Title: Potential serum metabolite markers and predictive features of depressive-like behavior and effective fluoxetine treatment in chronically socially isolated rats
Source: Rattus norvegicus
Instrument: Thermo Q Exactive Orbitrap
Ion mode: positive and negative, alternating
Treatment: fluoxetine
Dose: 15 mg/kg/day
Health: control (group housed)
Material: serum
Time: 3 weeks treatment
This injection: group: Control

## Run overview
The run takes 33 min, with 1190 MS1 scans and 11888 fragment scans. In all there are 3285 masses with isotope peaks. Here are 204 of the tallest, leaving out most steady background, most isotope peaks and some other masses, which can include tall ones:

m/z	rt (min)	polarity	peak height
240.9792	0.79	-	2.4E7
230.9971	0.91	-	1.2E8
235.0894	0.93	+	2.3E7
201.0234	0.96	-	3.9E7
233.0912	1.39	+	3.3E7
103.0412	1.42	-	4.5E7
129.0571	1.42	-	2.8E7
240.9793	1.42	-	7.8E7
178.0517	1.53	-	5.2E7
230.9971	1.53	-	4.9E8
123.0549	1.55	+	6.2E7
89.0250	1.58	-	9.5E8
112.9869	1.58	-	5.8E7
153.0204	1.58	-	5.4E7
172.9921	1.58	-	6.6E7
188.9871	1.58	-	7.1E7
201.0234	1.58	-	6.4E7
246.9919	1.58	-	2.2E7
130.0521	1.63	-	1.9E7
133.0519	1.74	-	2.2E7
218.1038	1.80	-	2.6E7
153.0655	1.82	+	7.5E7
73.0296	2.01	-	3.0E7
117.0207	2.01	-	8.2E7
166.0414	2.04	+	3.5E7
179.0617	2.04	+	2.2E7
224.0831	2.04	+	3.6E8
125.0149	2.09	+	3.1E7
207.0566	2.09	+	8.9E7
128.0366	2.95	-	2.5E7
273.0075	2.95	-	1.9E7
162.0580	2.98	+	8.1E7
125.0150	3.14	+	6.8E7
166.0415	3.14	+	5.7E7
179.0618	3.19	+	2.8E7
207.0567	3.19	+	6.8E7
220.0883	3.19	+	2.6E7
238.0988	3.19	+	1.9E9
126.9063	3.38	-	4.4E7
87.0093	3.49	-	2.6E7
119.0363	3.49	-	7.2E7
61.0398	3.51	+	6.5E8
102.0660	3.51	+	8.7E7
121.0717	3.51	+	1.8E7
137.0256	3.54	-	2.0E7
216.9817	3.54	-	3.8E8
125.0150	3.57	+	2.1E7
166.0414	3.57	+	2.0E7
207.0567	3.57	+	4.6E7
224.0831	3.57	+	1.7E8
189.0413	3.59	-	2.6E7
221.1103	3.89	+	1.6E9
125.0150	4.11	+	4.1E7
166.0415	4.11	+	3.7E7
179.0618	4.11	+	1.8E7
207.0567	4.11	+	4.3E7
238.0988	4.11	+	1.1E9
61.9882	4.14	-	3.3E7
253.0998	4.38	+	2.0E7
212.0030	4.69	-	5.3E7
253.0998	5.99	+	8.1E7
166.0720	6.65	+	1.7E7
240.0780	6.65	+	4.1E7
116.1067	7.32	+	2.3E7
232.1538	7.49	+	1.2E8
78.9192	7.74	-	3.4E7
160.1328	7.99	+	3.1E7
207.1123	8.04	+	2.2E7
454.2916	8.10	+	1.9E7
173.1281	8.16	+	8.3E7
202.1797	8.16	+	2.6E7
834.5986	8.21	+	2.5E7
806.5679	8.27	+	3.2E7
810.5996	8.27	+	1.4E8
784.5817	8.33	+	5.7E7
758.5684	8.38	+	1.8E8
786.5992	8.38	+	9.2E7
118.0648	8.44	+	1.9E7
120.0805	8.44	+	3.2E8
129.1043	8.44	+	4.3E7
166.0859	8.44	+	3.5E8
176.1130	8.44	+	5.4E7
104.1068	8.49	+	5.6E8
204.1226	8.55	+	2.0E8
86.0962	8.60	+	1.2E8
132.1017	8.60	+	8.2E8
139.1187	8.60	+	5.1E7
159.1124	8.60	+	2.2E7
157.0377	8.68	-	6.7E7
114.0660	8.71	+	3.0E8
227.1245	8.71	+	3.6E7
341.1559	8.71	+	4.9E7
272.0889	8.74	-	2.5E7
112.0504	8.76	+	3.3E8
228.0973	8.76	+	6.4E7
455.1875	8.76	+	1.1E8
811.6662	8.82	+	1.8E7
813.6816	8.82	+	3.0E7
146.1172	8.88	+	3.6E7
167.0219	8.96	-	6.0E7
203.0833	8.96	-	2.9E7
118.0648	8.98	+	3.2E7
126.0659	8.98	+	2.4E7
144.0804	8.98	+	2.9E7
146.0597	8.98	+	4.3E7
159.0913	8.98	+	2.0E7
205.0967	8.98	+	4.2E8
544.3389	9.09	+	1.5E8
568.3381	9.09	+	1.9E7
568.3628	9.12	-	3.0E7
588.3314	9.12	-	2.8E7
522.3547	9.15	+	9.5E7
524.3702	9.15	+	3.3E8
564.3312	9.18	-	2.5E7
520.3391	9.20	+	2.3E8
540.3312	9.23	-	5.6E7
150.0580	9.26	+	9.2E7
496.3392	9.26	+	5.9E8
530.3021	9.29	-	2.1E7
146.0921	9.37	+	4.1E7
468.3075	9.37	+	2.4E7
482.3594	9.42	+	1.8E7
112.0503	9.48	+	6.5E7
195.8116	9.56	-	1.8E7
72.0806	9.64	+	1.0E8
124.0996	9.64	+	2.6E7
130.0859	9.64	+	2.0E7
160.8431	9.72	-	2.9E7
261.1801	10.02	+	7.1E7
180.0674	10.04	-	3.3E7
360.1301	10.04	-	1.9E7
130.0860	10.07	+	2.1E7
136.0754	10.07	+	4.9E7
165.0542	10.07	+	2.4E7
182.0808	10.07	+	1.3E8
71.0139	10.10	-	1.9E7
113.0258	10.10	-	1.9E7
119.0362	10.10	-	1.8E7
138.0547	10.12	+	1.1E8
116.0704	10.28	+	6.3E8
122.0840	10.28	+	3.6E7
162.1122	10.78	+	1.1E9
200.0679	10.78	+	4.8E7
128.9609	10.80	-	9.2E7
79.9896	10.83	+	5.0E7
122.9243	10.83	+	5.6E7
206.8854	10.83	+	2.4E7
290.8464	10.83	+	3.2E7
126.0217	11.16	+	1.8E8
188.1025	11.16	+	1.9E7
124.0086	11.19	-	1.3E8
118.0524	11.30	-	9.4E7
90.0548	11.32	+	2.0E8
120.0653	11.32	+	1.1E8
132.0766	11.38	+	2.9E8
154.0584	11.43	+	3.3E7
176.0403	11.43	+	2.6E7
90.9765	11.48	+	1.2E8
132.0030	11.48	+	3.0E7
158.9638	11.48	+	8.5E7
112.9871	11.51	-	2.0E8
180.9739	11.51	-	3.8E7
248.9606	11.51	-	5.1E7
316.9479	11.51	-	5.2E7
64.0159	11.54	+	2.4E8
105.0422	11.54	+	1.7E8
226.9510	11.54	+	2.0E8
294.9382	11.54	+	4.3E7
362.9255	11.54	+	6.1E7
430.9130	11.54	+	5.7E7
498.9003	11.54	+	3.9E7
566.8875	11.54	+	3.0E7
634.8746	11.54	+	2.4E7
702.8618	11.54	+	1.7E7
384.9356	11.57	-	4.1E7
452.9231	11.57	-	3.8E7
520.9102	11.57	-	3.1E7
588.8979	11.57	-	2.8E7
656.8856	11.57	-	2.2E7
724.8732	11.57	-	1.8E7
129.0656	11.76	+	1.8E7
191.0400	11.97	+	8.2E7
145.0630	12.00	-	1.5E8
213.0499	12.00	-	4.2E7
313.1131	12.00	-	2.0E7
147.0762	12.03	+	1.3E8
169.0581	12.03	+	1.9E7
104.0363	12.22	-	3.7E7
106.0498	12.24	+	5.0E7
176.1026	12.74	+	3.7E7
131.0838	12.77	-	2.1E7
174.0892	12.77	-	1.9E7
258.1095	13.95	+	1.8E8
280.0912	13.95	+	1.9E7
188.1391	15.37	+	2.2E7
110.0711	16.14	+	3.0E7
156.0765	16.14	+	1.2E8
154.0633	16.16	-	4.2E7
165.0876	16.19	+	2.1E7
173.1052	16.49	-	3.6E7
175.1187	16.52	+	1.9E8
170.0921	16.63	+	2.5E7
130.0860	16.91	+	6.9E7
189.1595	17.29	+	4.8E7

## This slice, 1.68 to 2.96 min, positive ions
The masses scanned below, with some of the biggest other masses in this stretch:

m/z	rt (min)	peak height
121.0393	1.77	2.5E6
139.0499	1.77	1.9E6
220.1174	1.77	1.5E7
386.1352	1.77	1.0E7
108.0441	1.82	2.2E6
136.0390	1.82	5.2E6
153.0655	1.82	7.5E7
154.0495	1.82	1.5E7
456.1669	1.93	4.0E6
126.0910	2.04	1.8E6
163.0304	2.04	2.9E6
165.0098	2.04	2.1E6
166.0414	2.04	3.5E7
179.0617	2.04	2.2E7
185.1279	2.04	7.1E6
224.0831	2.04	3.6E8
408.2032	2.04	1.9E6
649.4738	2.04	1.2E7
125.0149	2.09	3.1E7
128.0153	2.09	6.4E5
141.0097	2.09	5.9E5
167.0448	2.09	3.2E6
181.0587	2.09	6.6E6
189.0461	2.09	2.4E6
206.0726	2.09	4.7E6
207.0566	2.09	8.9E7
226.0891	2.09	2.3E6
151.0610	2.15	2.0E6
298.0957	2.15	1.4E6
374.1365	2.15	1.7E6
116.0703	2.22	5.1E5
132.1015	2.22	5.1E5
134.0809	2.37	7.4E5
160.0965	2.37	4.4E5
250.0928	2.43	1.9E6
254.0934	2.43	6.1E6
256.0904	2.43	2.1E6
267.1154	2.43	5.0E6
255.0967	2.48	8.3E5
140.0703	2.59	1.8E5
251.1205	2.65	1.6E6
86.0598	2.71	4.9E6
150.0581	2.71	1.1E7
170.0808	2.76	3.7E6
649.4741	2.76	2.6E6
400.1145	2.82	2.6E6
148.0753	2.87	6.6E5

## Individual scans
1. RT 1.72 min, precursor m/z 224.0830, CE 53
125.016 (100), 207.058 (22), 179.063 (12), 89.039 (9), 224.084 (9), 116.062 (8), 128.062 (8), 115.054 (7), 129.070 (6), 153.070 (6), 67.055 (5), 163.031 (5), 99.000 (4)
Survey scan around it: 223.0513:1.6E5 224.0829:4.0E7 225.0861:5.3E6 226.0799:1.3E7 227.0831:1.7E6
C12H14ClNO, [M+H]+: Norketamine or an isomer (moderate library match). C1(N)(c2ccccc2Cl)CCCCC1=O.
Peaks: 67.055 C5H7+ | 115.054 C9H7+ | 125.016 C7H6Cl+ loss of C5H9NO | 129.070 C10H9+ loss of C2H6ClNO | 163.031 C10H8Cl+ loss of C2H7NO | 179.063 C11H12Cl+ loss of CH3NO | 207.058 C12H12ClO+ loss of NH3 | 224.084 C12H15ClNO+ precursor

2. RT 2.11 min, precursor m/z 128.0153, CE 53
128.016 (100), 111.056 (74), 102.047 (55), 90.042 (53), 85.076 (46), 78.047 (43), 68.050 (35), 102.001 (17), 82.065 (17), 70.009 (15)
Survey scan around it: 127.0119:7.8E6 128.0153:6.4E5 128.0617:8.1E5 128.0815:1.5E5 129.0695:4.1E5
Not annotated. The spectrum may be mixed.

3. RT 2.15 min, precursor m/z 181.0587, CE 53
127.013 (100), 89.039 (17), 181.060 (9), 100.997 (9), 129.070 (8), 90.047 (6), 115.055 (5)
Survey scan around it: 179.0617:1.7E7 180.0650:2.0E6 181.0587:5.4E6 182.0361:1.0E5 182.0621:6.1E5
Ion formula C11H12Cl+; adduct and structure open. What was isolated is the M+2 isotope of that ion.

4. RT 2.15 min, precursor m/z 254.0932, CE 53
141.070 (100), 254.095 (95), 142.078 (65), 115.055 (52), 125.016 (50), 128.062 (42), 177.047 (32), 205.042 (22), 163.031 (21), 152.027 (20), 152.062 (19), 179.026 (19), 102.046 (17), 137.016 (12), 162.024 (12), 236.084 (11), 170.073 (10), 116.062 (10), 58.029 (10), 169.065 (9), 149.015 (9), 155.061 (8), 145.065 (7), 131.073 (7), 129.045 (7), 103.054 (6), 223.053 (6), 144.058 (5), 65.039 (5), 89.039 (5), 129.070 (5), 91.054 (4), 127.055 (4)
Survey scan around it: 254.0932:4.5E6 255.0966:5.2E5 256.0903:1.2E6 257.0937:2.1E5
C13H17ClNO2+; most likely C13H16ClNO2 as [M+H]+. No structure assigned. Estimated probability 0.76.
Peaks: 58.029 C2H4NO+ | 65.039 C5H5+ | 89.039 C7H5+ | 91.054 C7H7+ | 102.046 C8H6+• | 103.054 C8H7+ | 115.055 C9H7+ | 116.062 C9H8+• | 125.016 C7H6Cl+ | 127.055 C10H7+ | 128.062 C10H8+• | 129.070 C10H9+ | 137.016 C8H6Cl+ | 141.070 C11H9+ | 142.078 C11H10+• | 144.058 C7H11ClN+ | 145.065 C10H9O+ | 149.015 C9H6Cl+ | 152.027 C8H7ClN+ | 152.062 C12H8+• | 162.024 C10H7Cl+• | 163.031 C10H8Cl+ loss of C3H9NO2 | 170.073 C9H13ClN+ loss of C4H4O2 | 177.047 C11H10Cl+ loss of C2H7NO2 | 179.026 C10H8ClO+ loss of C3H9NO | 205.042 C12H10ClO+ | 223.053 C12H12ClO2+ loss of CH5N | 236.084 C13H15ClNO+ loss of H2O | 254.095 C13H17ClNO2+ precursor
Ranked candidates for C13H16ClNO2 [M+H]+: 4-Hydroxyketamine, CNC1(c2ccccc2Cl)CC(O)CCC1=O 0.13 | Cyclohexanone, 2-(2-chlorophenyl)-6-hydroxy-2-(methylamino), CNC1(c2ccccc2Cl)CCCC(O)C1=O 0.12 | CNC1(c2ccccc2Cl)CCC(O)CC1=O 0.09 | not listed 0.66

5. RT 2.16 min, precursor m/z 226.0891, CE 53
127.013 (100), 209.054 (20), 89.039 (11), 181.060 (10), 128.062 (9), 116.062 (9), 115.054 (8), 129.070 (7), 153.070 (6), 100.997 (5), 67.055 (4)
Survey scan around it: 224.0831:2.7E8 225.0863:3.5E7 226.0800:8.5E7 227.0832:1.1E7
Not annotated. The spectrum may be mixed.

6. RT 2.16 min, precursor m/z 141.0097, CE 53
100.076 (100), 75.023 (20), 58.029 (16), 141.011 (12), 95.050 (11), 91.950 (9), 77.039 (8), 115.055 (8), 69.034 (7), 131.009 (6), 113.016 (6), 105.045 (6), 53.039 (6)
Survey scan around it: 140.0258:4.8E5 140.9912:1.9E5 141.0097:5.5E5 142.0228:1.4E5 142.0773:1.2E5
Tentative composition C7H6ClO+. The call may need more than this one scan. Much of the strong signal is not assigned to this ion.

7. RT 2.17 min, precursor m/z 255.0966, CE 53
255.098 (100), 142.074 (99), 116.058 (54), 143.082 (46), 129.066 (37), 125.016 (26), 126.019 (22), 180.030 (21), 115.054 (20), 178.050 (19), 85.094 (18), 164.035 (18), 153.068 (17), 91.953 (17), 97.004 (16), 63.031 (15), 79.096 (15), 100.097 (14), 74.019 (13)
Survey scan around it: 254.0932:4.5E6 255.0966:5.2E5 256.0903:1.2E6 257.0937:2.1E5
Tentative composition C13H17ClNO2+. What was isolated is the M+1 isotope of that ion.

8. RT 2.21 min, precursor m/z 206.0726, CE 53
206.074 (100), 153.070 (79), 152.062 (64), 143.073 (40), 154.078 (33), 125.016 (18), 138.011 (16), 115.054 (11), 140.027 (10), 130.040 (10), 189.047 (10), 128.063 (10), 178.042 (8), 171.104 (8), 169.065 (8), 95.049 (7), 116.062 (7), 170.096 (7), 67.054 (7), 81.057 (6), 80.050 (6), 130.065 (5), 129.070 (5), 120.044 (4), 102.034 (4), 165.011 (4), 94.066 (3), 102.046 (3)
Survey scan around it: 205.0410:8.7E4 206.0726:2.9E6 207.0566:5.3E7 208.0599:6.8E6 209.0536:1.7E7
This mass peaks at the same time as that of scan 1, and the two masses fit one molecule, C12H14ClNO, as [M+H]+ there and [M+H-H2O]+ here. That would make the ion C12H13ClN+.
Peaks: 67.054 C5H7+ | 80.050 C5H6N+ | 94.066 C6H8N+ | 102.034 C7H4N+ | 115.054 C9H7+ loss of C3H6ClN | 125.016 C7H6Cl+ loss of C5H7N | 128.063 C10H8+• | 129.070 C10H9+ loss of C2H4ClN | 130.065 C9H8N+ loss of C3H5Cl | 138.011 C7H5ClN+ loss of C5H8 | 140.027 C7H7ClN+ loss of C5H6 | 143.073 C10H9N+• | 154.078 C12H10+• | 170.096 C12H12N+ loss of HCl | 171.104 C12H13N+• | 178.042 C10H9ClN+ loss of C2H4 | 189.047 C12H10Cl+ loss of NH3 | 206.074 C12H13ClN+ precursor

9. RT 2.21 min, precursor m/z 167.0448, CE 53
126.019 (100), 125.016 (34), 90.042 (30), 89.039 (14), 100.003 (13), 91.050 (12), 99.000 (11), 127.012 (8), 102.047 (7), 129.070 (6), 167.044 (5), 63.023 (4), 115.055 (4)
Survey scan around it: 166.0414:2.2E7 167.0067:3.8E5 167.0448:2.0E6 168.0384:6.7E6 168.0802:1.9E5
Ion formula C9H9ClN+; adduct and structure open. What was isolated is the M+1 isotope of that ion.

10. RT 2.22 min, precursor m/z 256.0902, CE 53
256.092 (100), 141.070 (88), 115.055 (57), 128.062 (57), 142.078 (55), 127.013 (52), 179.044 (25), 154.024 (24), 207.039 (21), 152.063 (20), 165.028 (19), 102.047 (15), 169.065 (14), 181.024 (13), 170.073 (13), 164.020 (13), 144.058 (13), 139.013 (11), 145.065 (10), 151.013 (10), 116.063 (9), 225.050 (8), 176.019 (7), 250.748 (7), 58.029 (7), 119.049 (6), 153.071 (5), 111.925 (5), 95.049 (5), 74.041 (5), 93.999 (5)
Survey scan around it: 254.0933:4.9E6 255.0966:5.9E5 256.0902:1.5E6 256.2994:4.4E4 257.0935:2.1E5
Tentative composition C13H17ClNO2+. What was isolated is the M+2 isotope of that ion. Estimated probability 0.53.

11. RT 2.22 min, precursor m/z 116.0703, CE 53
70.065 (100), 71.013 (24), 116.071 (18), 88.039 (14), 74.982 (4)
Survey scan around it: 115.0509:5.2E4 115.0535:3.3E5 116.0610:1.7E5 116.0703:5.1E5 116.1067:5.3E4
C5H10NO2+; most likely C5H9NO2 as [M+H]+. No structure assigned. Estimated probability 0.88. Likely class: Carboxylic acids and derivatives.
Peaks: 70.065 C4H8N+ loss of CH2O2 | 71.013 C3H3O2+ loss of C2H7N | 88.039 C3H6NO2+ loss of C2H4 | 116.071 C5H10NO2+ precursor
Ranked candidates for C5H9NO2 [M+H]+: Proline, O=C(O)C1CCCN1 0.41 | not listed 0.59

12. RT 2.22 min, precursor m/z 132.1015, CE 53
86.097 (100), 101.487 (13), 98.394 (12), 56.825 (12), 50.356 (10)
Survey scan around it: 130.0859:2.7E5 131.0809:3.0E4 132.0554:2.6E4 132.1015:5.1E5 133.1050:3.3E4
C6H14NO2+; most likely C6H13NO2 as [M+H]+. No structure assigned. This scan alone may not settle the call. Estimated probability 0.92.
Peaks: 86.097 C5H12N+ loss of CH2O2
Ranked candidates for C6H13NO2 [M+H]+: Isoleucine, CCC(C)C(N)C(=O)O 0.27 | Norleucine, CCCCC(N)C(=O)O 0.05 | not listed 0.68

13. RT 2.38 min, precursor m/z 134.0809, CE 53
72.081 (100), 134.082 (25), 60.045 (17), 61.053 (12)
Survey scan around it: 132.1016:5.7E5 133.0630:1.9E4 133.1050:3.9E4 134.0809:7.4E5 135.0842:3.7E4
Ion formula C5H12NO3+; adduct and structure open. Estimated probability 1.00.
Peaks: 60.045 C2H6NO+ loss of C3H6O2 | 72.081 C4H10N+ loss of CH2O3 | 134.082 C5H12NO3+ precursor

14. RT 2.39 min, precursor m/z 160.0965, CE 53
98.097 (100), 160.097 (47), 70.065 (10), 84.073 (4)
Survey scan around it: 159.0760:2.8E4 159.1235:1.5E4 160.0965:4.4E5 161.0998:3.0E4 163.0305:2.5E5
Ion formula C7H14NO3+; adduct and structure open. Estimated probability 0.98.
Peaks: 70.065 C4H8N+ loss of C3H6O3 | 98.097 C6H12N+ loss of CH2O3 | 160.097 C7H14NO3+ precursor

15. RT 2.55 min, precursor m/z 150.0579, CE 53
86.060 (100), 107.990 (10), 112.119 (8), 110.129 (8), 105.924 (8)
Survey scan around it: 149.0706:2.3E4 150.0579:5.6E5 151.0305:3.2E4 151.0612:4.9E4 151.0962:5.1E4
Ion formula C5H12NO2S+; adduct and structure open. Estimated probability 0.96.
Peaks: 86.060 C4H8NO+ loss of CH4OS

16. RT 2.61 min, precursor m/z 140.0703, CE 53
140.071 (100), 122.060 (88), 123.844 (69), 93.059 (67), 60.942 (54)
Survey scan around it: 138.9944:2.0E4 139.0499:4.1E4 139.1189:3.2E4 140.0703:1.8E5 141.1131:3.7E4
C7H10NO2+; most likely C7H9NO2 as [M+H]+. No structure assigned. Estimated probability 0.70.
Peaks: 93.059 C6H7N+• | 122.060 C7H8NO+ loss of H2O | 140.071 C7H10NO2+ precursor
Ranked candidates for C7H9NO2 [M+H]+: Cc1cc(CO)c[n+]([O-])c1 (in silico) 0.09 | deferiprone, Cc1c(O)c(=O)ccn1C 0.06 | not listed 0.85

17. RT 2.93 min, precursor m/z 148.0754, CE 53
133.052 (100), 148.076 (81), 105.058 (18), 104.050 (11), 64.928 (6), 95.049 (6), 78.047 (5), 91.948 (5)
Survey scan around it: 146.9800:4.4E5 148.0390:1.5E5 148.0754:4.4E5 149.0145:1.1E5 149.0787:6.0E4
C9H10NO+; most likely C9H9NO as [M+H]+. No structure assigned. Estimated probability 0.98. Likely class: Indoles and derivatives.
Peaks: 95.049 C6H7O+ loss of C3H3N | 104.050 C7H6N+ loss of C2H4O | 105.058 C7H7N+• | 133.052 C8H7NO+• | 148.076 C9H10NO+ precursor

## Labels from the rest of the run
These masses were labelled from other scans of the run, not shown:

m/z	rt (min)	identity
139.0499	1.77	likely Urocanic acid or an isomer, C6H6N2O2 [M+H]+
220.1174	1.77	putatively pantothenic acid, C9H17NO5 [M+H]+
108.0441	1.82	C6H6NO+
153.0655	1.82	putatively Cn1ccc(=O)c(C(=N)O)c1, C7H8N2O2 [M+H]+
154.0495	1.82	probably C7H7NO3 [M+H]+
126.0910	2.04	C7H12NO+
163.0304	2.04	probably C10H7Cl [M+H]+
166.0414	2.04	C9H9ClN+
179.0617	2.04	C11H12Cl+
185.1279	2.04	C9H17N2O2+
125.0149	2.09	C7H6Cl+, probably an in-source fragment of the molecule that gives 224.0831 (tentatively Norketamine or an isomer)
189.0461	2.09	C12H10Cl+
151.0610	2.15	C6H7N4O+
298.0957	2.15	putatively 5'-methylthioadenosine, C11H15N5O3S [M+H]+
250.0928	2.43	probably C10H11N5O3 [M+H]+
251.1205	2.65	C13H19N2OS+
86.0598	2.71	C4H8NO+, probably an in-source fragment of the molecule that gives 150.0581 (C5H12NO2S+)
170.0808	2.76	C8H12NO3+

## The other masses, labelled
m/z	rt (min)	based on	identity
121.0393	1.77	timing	probably [M+H-H2O]+ of the molecule that gives 139.0499 (likely Urocanic acid or an isomer)
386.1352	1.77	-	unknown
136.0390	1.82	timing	probably [M+H-H2O]+ of the molecule that gives 154.0495 (C7H7NO3)
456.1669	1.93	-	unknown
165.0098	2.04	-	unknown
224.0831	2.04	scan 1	tentatively Norketamine or an isomer, C12H14ClNO [M+H]+
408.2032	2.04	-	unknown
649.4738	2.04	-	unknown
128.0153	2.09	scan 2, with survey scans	probably an isotope peak of 125.0149
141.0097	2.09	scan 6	tentatively C7H6ClO+ (the spectrum may be mixed)
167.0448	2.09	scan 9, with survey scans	probably an isotope peak of 166.0414
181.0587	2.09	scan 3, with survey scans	probably an isotope peak of 179.0617
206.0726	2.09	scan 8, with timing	probably [M+H-H2O]+ of the molecule that gives 224.0831 (tentatively Norketamine or an isomer)
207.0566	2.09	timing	probably [M+H-NH3]+ of the molecule that gives 224.0831 (tentatively Norketamine or an isomer)
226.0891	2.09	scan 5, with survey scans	probably an isotope peak of 224.0831
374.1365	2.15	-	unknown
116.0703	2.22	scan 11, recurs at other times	probably C5H9NO2 [M+H]+ (perhaps background, or a peak's tail)
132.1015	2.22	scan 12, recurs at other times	probably C6H13NO2 [M+H]+ (perhaps background, or a peak's tail)
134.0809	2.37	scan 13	C5H12NO3+
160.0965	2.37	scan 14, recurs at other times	C7H14NO3+ (perhaps background, or a peak's tail)
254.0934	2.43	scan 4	probably C13H16ClNO2 [M+H]+
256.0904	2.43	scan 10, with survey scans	probably an isotope peak of 254.0934
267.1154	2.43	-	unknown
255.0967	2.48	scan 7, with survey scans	probably an isotope peak of 254.0934
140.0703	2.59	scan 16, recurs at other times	probably C7H9NO2 [M+H]+ (perhaps background, or a peak's tail)
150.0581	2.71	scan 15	C5H12NO2S+
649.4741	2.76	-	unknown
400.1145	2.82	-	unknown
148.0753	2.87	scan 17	probably C9H9NO [M+H]+

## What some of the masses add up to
- At 1.77 min, 2 masses probably come from one molecule, likely Urocanic acid or an isomer (C6H6N2O2): 139.0499 [M+H]+ and 121.0393 [M+H-H2O]+.
- At 1.82 min, 2 masses probably come from one molecule, C7H7NO3: 154.0495 [M+H]+ and 136.0390 [M+H-H2O]+.
- At 2.04 min, 4 masses probably come from one molecule, tentatively Norketamine or an isomer (C12H14ClNO): 224.0831 [M+H]+, 206.0726 [M+H-H2O]+, 207.0566 [M+H-NH3]+ and 125.0149 fragment.